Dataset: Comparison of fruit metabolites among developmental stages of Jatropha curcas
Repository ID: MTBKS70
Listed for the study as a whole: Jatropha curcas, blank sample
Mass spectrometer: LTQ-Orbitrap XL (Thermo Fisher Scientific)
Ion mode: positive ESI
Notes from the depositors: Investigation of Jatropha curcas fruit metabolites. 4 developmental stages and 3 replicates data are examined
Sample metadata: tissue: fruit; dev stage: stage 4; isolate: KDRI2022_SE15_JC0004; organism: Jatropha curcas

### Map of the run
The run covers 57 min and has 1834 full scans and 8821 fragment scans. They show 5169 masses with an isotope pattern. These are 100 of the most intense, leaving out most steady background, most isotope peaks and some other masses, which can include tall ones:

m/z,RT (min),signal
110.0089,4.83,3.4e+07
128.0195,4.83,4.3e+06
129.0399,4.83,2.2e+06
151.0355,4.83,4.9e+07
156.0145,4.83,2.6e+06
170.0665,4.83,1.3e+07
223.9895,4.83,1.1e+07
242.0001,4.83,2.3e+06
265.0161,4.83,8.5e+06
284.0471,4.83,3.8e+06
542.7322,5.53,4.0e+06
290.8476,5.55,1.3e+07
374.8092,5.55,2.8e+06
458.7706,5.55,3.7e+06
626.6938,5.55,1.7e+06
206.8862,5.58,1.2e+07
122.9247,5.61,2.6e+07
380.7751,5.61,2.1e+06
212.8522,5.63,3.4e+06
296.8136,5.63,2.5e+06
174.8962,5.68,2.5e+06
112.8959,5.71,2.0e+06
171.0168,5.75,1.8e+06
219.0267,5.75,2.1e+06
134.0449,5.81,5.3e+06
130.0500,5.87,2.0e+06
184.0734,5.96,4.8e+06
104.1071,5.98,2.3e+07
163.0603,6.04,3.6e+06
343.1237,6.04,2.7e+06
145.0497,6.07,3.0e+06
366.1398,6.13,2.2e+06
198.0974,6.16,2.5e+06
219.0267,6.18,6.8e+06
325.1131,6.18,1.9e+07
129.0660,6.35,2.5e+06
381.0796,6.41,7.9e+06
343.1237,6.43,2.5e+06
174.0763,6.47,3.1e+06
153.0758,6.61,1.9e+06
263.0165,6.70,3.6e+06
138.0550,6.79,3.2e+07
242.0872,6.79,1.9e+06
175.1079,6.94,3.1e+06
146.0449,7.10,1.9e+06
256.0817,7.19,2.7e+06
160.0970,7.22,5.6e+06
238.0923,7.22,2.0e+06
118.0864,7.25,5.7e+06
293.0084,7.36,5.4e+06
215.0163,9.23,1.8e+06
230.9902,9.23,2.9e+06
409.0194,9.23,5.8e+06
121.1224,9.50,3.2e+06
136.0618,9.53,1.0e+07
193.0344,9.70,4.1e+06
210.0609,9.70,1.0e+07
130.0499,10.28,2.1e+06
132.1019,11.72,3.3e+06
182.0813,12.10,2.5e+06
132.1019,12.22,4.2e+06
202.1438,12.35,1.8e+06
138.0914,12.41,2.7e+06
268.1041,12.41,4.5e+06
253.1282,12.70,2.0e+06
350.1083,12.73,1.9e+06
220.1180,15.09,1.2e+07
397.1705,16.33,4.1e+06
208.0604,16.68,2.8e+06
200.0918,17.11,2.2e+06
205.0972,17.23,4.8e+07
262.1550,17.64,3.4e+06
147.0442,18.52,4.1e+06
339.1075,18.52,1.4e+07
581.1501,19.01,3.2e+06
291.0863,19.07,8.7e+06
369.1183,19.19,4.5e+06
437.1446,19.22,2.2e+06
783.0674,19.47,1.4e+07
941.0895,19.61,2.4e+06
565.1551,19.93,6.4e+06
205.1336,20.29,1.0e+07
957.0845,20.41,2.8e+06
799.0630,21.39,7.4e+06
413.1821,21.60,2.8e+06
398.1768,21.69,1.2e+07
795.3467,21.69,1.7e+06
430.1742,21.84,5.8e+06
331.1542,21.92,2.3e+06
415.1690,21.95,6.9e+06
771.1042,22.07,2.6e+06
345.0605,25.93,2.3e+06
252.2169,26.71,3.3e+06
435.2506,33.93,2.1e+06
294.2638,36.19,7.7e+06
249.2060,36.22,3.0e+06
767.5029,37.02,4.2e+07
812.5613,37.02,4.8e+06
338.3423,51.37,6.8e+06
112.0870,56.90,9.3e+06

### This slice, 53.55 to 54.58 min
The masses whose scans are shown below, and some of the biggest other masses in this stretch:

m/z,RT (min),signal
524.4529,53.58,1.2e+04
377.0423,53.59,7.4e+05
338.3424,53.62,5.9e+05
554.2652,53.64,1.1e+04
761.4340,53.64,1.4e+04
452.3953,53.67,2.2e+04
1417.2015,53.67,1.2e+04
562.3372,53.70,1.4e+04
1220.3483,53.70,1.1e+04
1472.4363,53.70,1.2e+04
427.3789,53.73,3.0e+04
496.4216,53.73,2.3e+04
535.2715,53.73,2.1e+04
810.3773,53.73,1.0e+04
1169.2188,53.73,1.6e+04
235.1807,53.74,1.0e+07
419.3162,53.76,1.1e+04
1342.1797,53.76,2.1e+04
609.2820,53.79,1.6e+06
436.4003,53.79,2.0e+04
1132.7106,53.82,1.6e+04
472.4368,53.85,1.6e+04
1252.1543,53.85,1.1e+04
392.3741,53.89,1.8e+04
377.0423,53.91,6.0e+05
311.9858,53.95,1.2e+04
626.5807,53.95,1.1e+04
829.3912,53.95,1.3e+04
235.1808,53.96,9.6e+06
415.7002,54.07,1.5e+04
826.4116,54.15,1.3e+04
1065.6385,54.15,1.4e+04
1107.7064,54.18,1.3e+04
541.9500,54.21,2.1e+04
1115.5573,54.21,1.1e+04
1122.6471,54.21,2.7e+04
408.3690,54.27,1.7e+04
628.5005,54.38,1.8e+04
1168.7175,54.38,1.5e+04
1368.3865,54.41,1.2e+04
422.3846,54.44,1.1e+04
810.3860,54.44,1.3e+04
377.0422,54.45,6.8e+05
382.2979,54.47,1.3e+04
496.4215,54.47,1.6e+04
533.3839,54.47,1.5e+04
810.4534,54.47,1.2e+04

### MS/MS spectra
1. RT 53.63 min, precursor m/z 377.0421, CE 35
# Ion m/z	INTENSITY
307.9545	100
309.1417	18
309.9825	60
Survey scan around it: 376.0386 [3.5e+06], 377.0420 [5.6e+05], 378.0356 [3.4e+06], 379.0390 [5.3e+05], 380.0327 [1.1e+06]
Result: Reads as inorganic or metal-containing ion.

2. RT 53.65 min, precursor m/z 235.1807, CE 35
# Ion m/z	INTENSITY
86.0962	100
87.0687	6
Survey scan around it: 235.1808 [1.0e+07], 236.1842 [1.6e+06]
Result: Best ion formula, uncertain: C14H23N2O+.
Annotated peaks:
- 86.0962 C5H12N+

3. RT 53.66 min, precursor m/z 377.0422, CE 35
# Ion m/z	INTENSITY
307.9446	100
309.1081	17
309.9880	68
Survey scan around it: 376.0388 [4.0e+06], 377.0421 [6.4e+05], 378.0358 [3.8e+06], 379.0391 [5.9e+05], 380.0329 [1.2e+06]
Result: Reads as inorganic or metal-containing ion. This scan alone may not settle the call.

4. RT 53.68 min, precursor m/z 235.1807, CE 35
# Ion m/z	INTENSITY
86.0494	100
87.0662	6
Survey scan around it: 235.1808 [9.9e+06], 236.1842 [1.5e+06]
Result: Best ion formula, uncertain: C14H23N2O+. Much of the strong signal is not assigned to this ion.

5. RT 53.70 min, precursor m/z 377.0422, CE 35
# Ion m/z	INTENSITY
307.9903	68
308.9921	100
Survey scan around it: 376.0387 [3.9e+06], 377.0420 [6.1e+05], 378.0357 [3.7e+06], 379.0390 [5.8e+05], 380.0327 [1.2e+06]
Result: Reads as inorganic or metal-containing ion. This scan alone may not settle the call.

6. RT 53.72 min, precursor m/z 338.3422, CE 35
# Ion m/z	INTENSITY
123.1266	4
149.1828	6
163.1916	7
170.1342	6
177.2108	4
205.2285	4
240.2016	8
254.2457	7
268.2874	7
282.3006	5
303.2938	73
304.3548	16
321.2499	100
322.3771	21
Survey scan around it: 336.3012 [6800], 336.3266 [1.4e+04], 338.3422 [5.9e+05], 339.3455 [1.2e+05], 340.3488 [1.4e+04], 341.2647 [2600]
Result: Best ion formula, uncertain: C22H44NO+. This scan alone may not settle the call. Much of the strong signal is not assigned to this ion.

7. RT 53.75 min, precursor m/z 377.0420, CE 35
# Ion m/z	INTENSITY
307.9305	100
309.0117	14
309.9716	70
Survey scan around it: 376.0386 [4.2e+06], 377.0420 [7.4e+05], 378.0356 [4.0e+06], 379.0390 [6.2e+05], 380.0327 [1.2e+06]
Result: Reads as inorganic or metal-containing ion. This scan alone may not settle the call.

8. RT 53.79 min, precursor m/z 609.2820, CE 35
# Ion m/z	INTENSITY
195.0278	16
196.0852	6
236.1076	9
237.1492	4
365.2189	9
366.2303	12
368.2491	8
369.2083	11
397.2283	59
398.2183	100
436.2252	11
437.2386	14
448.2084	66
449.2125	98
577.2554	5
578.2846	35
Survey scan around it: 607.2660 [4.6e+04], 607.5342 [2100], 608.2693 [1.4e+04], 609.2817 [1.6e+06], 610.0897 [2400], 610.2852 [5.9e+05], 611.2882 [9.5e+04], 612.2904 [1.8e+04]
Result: [M+H]+ of C33H40N2O9; best candidate, uncertain: Reserpine, COC(=O)C1C2CC3c4[nH]c5cc(OC)ccc5c4CCN3CC2CC(OC(=O)c2cc(OC)c(OC)c(OC)c2)C1OC. This scan alone may not settle the call.
Annotated peaks:
- 195.0278 C9H7O5+
- 236.1076 C16H14NO+
- 237.1492 C14H21O3+
- 397.2283 C27H29N2O+
- 398.2183 C20H32NO7+
- 436.2252 C30H30NO2+
- 577.2554 C32H37N2O8+
Possible structures for C33H40N2O9 [M+H]+ (probability):
- Reserpine, COC(=O)C1C2CC3c4[nH]c5cc(OC)ccc5c4CCN3CC2CC(OC(=O)c2cc(OC)c(OC)c(OC)c2)C1OC: 0.52
- Methoserpidine, COC(=O)C1C2CC3c4[nH]c5ccc(OC)cc5c4CCN3CC2CC(OC(=O)c2cc(OC)c(OC)c(OC)c2)C1OC: 0.08
- other: 0.40

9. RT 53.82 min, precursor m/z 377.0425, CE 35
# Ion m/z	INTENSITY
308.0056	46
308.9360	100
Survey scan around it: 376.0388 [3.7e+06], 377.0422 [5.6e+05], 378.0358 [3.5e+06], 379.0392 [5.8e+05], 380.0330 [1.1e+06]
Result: Reads as inorganic or metal-containing ion. This scan alone may not settle the call.

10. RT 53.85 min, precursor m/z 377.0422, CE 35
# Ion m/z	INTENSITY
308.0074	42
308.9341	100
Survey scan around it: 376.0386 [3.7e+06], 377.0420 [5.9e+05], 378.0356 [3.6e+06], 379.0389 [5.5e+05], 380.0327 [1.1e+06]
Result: Reads as inorganic or metal-containing ion. This scan alone may not settle the call.

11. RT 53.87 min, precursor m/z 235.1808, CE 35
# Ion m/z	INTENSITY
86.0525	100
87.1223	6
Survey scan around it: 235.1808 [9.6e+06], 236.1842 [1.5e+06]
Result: Best ion formula, uncertain: C14H23N2O+. Much of the strong signal is not assigned to this ion.

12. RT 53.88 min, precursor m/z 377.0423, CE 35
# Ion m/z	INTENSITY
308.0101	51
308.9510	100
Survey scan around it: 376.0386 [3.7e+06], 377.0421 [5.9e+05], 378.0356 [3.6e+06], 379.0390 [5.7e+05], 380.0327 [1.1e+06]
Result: Reads as inorganic or metal-containing ion. This scan alone may not settle the call.

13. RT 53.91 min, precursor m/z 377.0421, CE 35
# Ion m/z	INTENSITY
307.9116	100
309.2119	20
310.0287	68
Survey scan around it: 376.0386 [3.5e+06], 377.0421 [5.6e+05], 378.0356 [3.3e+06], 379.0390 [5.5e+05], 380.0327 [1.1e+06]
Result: Reads as inorganic or metal-containing ion. This scan alone may not settle the call.

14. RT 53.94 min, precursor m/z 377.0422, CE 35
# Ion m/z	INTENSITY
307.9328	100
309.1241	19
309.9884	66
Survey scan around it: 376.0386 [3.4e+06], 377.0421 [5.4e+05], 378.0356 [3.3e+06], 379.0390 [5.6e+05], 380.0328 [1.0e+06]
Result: Reads as inorganic or metal-containing ion. This scan alone may not settle the call.

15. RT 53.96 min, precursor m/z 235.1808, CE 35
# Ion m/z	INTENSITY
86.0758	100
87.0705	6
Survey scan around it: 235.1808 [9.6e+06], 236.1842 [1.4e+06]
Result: Best ion formula, uncertain: C14H23N2O+. Much of the strong signal is not assigned to this ion.

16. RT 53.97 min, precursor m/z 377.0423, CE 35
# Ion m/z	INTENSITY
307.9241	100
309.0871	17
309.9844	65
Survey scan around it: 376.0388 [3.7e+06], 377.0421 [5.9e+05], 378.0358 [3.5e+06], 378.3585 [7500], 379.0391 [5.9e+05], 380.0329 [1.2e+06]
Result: Reads as inorganic or metal-containing ion. This scan alone may not settle the call.

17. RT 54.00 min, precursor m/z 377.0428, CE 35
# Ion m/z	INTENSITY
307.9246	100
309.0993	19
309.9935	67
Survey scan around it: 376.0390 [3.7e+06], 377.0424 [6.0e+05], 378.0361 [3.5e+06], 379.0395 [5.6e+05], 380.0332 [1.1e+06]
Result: Reads as inorganic or metal-containing ion. This scan alone may not settle the call.

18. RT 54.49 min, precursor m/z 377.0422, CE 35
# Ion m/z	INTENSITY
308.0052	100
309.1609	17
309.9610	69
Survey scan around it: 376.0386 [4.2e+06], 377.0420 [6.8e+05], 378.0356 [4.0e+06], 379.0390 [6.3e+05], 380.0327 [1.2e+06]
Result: Reads as inorganic or metal-containing ion. This scan alone may not settle the call.

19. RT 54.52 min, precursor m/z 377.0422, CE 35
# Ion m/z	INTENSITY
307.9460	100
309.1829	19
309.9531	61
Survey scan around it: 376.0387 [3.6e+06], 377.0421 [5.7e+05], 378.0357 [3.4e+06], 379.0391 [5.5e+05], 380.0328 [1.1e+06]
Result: Reads as inorganic or metal-containing ion. This scan alone may not settle the call.

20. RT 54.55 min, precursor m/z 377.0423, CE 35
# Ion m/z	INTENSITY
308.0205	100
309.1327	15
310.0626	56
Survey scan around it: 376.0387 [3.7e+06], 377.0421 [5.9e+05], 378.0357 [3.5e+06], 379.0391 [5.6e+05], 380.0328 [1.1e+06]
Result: Reads as inorganic or metal-containing ion. This scan alone may not settle the call.

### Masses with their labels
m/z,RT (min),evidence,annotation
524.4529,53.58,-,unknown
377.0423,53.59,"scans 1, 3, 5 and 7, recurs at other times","probably an inorganic or metal-containing ion (perhaps background, or a peak's tail)"
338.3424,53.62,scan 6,tentatively C22H44NO+ (the spectrum may be mixed)
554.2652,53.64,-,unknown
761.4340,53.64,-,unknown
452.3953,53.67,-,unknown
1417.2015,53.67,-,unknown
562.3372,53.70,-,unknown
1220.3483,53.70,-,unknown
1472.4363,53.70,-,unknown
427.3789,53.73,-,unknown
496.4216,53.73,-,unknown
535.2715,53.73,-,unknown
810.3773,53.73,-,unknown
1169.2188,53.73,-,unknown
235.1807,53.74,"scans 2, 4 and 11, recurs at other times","tentatively C14H23N2O+ (perhaps background, or a peak's tail)"
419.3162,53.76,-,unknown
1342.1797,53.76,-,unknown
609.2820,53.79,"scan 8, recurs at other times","tentatively Reserpine, C33H40N2O9 [M+H]+, often an added standard (perhaps background, or a peak's tail)"
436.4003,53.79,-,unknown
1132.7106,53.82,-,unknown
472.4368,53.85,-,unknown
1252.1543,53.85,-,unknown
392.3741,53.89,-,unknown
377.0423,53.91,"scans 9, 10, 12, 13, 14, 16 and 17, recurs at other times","probably an inorganic or metal-containing ion (perhaps background, or a peak's tail)"
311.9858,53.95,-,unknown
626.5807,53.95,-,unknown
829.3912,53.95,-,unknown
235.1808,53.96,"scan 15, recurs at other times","tentatively C14H23N2O+ (the spectrum may be mixed) (perhaps background, or a peak's tail)"
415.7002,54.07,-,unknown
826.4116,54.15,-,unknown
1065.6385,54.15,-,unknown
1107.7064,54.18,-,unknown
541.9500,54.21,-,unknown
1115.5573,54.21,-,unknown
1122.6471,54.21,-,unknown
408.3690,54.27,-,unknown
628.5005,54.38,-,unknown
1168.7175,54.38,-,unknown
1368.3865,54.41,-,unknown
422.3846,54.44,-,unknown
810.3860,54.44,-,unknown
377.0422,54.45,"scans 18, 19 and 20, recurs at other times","probably an inorganic or metal-containing ion (perhaps background, or a peak's tail)"
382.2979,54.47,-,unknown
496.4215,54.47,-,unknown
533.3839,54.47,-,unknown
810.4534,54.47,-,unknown